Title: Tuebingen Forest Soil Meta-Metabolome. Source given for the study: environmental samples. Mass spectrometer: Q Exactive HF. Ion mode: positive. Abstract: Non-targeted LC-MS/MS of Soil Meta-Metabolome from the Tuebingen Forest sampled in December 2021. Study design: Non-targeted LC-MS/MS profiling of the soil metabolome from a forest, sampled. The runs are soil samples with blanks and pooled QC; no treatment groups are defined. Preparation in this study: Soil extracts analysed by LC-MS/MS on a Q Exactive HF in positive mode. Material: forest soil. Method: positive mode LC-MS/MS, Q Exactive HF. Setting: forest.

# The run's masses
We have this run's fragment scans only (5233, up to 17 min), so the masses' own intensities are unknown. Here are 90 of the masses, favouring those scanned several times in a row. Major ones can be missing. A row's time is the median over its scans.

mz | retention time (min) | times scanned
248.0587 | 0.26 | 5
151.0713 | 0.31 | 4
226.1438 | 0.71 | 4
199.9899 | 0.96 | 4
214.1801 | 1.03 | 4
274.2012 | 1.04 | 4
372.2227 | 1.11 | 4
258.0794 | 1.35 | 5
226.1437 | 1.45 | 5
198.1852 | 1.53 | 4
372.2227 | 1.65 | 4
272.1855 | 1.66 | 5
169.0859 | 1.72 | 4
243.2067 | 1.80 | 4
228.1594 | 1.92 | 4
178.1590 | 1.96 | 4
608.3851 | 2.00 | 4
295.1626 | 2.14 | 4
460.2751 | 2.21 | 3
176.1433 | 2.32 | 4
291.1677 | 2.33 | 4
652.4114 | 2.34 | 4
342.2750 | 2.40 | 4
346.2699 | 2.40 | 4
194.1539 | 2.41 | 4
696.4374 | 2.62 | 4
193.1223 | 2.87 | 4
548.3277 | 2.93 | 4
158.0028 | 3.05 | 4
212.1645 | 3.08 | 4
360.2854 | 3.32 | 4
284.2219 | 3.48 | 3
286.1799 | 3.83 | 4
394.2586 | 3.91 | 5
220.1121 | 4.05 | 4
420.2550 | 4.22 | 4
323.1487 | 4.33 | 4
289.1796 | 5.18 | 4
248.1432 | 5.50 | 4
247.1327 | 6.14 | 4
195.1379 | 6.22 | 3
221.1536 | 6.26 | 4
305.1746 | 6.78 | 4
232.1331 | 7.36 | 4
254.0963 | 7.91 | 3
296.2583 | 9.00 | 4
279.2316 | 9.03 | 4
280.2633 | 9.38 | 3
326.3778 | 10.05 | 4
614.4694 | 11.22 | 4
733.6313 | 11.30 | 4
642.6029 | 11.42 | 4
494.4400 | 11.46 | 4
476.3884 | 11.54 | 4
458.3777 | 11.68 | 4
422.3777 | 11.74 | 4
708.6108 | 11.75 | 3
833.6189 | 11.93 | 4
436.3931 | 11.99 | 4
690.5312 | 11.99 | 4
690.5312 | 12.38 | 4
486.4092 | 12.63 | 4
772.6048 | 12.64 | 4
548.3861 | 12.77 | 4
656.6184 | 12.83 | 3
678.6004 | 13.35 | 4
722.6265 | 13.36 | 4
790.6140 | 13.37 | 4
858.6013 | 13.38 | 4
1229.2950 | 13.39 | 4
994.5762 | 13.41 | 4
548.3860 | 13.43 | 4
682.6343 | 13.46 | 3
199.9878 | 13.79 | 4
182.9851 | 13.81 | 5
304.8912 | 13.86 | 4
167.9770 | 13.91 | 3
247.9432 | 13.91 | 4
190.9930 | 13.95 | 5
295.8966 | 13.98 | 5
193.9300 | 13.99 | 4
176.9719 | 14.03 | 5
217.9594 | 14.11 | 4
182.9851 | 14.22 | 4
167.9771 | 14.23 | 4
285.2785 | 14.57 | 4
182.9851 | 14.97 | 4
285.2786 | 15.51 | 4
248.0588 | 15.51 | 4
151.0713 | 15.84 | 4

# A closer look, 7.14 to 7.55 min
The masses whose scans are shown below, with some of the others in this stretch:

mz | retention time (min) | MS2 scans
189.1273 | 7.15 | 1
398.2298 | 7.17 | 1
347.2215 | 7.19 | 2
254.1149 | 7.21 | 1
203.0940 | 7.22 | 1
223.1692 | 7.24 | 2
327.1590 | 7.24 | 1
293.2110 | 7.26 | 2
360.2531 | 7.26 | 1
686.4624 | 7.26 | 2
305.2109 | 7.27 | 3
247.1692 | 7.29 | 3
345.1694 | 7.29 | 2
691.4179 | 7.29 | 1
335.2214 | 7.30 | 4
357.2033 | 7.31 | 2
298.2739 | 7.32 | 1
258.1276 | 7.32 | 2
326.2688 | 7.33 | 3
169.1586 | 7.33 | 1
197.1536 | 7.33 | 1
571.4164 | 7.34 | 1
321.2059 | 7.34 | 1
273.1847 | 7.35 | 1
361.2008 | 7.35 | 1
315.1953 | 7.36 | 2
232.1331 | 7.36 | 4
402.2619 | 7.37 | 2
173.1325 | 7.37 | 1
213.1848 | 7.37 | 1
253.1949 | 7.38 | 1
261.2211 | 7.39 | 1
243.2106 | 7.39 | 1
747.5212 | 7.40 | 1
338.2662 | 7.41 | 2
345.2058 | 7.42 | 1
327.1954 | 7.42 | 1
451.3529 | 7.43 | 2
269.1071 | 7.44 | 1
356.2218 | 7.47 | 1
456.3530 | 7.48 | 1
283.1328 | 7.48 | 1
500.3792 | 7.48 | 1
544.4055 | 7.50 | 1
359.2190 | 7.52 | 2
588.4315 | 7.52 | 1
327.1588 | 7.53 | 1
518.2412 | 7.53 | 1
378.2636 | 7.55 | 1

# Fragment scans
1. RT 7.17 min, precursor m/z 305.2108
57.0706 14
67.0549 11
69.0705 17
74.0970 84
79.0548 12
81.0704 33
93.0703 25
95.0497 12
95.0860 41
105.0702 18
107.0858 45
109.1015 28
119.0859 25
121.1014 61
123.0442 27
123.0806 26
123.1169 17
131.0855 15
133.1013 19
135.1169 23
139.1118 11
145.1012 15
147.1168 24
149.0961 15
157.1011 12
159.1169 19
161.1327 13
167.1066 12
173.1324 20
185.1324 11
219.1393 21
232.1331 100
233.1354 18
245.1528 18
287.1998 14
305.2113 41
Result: Precursor loses H2O to 287.1998. Ion C19H29O3+, likely [M+H]+ of C19H28O3; structure open. Confidence 0.84.
Ranked candidates for C19H28O3 [M+H]+:
- C=CC1(O)C=C2CCC3C(C)(C(=O)O)CCCC3(C)C2CC1 (0.06)
- 15-norlabda-8(20),12E-diene-14-carboxaldehyde-19-oic acid, C=C1CCC2C(C)(C(=O)O)CCCC2(C)C1CC=C(C)C=O (0.06)
- not listed (0.88)

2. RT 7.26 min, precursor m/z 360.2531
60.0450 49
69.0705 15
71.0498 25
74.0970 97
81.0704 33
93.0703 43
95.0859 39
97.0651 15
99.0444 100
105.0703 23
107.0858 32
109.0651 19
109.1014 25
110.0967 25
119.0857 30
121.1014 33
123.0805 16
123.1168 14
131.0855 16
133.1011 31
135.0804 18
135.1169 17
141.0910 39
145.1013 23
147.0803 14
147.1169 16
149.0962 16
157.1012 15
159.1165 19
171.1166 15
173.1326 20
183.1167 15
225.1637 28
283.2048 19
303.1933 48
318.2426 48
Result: Ion formula C22H34NO3+; adduct and structure open. Confidence 1.00.

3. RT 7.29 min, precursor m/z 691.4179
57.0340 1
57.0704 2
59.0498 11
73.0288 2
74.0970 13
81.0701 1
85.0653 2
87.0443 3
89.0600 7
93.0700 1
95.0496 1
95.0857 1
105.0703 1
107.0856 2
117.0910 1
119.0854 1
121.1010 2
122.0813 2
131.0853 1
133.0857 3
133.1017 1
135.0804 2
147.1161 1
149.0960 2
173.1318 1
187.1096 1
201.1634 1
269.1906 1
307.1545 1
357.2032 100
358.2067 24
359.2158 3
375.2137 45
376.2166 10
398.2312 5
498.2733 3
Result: Ion formula C40H60NaO8+; adduct and structure open. Confidence 0.99.

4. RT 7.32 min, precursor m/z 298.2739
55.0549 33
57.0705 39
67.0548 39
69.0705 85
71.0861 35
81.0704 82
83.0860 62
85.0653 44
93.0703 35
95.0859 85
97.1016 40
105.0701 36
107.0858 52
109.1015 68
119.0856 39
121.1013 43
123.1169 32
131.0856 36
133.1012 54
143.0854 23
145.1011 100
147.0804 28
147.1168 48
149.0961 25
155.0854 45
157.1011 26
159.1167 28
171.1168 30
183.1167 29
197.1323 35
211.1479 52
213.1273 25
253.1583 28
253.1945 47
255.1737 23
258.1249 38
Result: Ion C18H36NO2+, likely [M+NH4]+ of C18H32O2; structure open. Confidence 0.84.

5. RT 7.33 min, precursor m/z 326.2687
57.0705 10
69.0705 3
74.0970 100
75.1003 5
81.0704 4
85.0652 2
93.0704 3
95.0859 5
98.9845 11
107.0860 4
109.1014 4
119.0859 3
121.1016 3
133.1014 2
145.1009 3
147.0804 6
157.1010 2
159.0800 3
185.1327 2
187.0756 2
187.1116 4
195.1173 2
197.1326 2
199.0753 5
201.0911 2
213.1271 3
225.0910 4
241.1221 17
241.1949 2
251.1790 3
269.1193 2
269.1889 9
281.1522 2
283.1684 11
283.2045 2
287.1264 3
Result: Ion formula C19H36NO3+; adduct and structure open. Confidence 0.98.

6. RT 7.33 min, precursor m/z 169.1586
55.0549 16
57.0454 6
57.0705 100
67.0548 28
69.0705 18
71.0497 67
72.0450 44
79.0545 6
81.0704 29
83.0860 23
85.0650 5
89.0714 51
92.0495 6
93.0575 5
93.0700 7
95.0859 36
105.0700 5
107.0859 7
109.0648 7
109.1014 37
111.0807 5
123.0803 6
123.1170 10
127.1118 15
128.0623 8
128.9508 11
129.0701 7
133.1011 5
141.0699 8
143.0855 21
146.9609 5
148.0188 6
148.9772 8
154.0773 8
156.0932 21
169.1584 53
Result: Ion formula C11H21O+; adduct and structure open. May be an in-source fragment. Confidence 1.00.

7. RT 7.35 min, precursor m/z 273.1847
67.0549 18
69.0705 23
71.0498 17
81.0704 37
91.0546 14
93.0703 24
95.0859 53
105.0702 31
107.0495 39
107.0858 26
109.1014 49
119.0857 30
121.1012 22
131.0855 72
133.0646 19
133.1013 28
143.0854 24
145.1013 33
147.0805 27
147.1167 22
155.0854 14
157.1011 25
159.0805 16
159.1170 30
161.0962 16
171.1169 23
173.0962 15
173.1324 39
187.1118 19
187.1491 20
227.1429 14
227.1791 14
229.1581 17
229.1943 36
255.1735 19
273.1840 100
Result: Ion formula C18H25O2+; adduct and structure open. Confidence 1.00.

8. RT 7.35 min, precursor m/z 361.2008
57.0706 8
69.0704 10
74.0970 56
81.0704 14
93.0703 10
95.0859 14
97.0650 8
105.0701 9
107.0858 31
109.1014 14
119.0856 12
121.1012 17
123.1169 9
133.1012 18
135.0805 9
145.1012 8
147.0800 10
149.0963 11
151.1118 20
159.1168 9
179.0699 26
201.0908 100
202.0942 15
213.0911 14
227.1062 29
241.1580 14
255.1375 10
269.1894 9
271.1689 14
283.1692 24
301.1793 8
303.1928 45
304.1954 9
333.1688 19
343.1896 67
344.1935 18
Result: Ion C21H29O5+, likely [M+H]+ of C21H28O5; structure open. Confidence 0.95. Likely class: Prenol lipids.
Ranked candidates for C21H28O5 [M+H]+:
- COC(=O)C1(C)CCCC2(C)c3ccc(C(C)(C)OO)cc3C(=O)CC12 (0.07)
- COC(=O)C1(C)CCCC2(C)c3cc(OC)cc(CCO)c3C(=O)CC12 (0.05)
- not listed (0.88)

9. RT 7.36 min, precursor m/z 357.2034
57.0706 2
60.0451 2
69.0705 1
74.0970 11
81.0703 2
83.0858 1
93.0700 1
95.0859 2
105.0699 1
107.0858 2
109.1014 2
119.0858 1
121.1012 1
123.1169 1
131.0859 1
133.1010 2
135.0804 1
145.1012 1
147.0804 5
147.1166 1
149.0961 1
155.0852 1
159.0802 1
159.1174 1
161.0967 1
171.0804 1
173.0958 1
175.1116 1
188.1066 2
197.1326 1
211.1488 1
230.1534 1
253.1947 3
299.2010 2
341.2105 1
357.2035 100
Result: Ion C20H30NaO4+, likely [M+Na]+ of C20H30O4; structure open. Confidence 0.79.

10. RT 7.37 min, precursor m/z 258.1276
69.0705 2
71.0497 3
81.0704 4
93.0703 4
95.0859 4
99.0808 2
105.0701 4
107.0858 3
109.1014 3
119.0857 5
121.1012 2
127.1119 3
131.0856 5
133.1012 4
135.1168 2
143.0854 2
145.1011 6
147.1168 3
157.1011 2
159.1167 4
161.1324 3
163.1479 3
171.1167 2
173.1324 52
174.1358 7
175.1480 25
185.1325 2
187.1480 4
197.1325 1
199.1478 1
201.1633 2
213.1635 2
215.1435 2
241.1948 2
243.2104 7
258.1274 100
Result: Small ions: 119.0857 C9H11+, 105.0701 C8H9+, 95.0859 C7H11+, 93.0703 C7H9+, 81.0704 C6H9+. Formula: undetermined. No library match.

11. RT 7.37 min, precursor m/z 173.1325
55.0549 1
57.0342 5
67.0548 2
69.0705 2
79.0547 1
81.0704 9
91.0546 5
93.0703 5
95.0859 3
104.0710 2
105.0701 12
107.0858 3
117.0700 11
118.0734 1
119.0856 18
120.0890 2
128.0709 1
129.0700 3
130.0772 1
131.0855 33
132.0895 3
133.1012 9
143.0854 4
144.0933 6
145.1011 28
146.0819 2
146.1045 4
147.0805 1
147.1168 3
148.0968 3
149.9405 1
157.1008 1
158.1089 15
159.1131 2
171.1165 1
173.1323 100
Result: Ion formula C13H17+; adduct and structure open. Confidence 1.00.

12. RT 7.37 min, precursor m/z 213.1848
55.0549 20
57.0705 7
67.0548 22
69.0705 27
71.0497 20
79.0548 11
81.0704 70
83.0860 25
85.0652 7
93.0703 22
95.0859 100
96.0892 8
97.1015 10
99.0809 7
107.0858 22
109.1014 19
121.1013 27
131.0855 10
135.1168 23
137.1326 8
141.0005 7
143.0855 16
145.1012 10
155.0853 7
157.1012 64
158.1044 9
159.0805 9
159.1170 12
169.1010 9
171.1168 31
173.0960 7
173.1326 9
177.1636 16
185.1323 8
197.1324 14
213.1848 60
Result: Precursor loses 2 H2O to 177.1636. Ion C13H25O2+, likely [M+H]+ of C13H24O2; structure open. Confidence 0.87.

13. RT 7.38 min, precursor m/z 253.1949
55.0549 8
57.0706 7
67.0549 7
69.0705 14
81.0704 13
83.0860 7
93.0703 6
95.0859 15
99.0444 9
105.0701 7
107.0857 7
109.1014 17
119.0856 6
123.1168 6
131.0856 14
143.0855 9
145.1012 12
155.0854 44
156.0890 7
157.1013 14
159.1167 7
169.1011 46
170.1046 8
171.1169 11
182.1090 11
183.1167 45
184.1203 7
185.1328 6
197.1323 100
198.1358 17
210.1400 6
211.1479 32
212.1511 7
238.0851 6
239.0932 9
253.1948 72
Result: Ion formula C19H25+; adduct and structure open. Confidence 1.00.

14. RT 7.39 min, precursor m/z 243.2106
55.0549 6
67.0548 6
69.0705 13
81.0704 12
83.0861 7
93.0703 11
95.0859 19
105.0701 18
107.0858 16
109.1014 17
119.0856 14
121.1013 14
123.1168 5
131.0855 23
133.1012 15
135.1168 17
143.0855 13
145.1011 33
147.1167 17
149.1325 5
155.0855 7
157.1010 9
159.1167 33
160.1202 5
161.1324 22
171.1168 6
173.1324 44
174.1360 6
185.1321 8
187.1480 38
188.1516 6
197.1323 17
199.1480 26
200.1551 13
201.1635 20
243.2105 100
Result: Ion formula C18H27+; adduct and structure open. Confidence 1.00.
Ranked candidates for C18H28O [M+H-H2O]+:
- CCC=CCC=CCC=CC=CC(O)CC=CCC (in silico) (0.04)
- CCC=CCC=CC=CC(O)CC=CCC=CCC (in silico) (0.03)
- CCC=CCC=CCC=CCC=CC=CC(O)CC (in silico) (0.03)
- not listed (0.90)

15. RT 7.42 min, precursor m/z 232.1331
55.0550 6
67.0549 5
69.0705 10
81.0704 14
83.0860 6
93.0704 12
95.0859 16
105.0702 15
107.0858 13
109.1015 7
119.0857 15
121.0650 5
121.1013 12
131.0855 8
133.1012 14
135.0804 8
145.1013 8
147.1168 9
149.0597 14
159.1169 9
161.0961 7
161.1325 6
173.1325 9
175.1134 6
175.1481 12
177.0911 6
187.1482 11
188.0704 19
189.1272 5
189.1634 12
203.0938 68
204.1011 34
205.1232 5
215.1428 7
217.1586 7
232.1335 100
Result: Precursor loses C2H4 to 204.1011. [M+H]+ of C14H17NO2; probably 7-Diethylamino-4-methylcoumarin, CCN(CC)c1ccc2c(C)cc(=O)oc2c1 or a near isomer. Confidence 0.76.
Ranked candidates for C14H17NO2 [M+H]+:
- 7-Diethylamino-4-methylcoumarin, CCN(CC)c1ccc2c(C)cc(=O)oc2c1 (0.31)
- not listed (0.69)

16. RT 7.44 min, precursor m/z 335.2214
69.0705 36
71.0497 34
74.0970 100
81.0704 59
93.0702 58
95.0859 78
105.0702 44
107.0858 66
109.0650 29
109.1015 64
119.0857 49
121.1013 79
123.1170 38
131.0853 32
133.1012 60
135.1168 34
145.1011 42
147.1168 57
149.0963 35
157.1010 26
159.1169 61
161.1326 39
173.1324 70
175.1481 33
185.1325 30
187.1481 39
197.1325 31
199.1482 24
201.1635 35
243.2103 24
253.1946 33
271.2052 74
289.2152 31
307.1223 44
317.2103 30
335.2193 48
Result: Precursor loses CH2O2 + H2O to 271.2052. Ion C20H31O4+, likely [M+H]+ of C20H30O4; structure open. Confidence 0.88.
Ranked candidates for C20H30O4 [M+H]+:
- C=CC1(C)CC(O)C2(CCC3C(C)(C(=O)O)CCCC3(C)C2=O)C1 (0.12)
- CC1(C(=O)O)CCCC2(C)C3CCC4CC3(CCC12)CC4C(=O)O (0.06)
- CC(C)C1=CC23CCC4C(C)(C(=O)O)CCCC4(C)C2CC1OO3 (0.05)
- CC1C(=O)C23CCC4C(C)(C(=O)O)CCCC4(C)C2(O)CCC1C3 (0.04)
- Agathic acid, C=C1CCC2C(C)(C(=O)O)CCCC2(C)C1CCC(C)=CC(=O)O (0.03)
- not listed (0.70)

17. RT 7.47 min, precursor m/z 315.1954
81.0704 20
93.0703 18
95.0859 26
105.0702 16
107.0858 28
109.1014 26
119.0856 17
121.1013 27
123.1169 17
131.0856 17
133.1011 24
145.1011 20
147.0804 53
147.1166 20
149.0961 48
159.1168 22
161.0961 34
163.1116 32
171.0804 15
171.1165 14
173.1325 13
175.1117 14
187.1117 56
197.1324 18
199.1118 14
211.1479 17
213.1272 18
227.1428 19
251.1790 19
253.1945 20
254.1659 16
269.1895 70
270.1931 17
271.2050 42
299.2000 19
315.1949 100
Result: Precursor loses CO2 to 271.2050, CH2O2 to 269.1895, CH2O2 + H2O to 251.1790. Ion C20H27O3+, likely [M+H]+ of C20H26O3; structure open. Confidence 0.72. Likely class: Prenol lipids.

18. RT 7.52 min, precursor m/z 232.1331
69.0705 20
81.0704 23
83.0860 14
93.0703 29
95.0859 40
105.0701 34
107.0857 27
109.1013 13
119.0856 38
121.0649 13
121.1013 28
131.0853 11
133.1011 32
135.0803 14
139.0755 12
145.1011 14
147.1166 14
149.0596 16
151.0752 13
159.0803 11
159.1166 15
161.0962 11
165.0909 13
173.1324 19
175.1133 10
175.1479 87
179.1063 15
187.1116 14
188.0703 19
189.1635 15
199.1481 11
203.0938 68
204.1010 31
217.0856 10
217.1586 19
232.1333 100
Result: Precursor loses CH3NO to 187.1116. Ion formula C14H18NO2+; adduct and structure open. Confidence 1.00.

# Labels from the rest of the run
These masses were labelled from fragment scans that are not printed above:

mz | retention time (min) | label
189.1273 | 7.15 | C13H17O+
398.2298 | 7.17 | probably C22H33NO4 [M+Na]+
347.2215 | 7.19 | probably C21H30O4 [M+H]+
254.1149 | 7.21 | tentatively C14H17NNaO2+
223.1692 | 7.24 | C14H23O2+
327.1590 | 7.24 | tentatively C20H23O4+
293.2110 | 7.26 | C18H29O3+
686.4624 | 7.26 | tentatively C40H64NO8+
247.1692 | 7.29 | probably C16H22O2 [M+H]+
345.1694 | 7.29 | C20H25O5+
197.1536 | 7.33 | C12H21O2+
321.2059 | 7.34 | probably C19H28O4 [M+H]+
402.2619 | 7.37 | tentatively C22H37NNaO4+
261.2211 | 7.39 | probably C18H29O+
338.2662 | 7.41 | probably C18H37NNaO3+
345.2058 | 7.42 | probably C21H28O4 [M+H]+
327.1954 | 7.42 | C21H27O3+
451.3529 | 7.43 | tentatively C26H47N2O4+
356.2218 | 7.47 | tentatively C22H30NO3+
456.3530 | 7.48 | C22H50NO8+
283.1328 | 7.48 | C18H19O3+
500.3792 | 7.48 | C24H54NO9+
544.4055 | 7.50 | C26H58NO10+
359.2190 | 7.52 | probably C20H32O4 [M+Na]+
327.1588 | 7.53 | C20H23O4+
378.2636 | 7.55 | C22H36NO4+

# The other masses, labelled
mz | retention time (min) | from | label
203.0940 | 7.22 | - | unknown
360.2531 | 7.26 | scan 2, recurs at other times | C22H34NO3+ (perhaps background, or a peak's tail)
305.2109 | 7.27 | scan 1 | probably C19H28O3 [M+H]+
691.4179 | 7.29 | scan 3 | C40H60NaO8+
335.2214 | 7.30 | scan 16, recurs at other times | probably C20H30O4 [M+H]+ (perhaps background, or a peak's tail)
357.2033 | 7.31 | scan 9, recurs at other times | probably C20H30O4 [M+Na]+ (perhaps background, or a peak's tail)
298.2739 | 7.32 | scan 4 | probably C18H32O2 [M+NH4]+
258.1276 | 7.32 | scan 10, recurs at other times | unknown (perhaps background, or a peak's tail)
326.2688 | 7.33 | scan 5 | C19H36NO3+
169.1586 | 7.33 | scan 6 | C11H21O+
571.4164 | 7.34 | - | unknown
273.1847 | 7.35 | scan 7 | C18H25O2+
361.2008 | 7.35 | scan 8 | probably C21H28O5 [M+H]+
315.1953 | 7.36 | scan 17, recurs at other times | probably C20H26O3 [M+H]+ (perhaps background, or a peak's tail)
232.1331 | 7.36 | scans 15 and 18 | likely 7-Diethylamino-4-methylcoumarin or an isomer, C14H17NO2 [M+H]+, usually a lab contaminant
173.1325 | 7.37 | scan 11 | C13H17+
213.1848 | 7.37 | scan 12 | probably C13H24O2 [M+H]+
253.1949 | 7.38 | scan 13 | C19H25+
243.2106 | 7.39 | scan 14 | C18H27+
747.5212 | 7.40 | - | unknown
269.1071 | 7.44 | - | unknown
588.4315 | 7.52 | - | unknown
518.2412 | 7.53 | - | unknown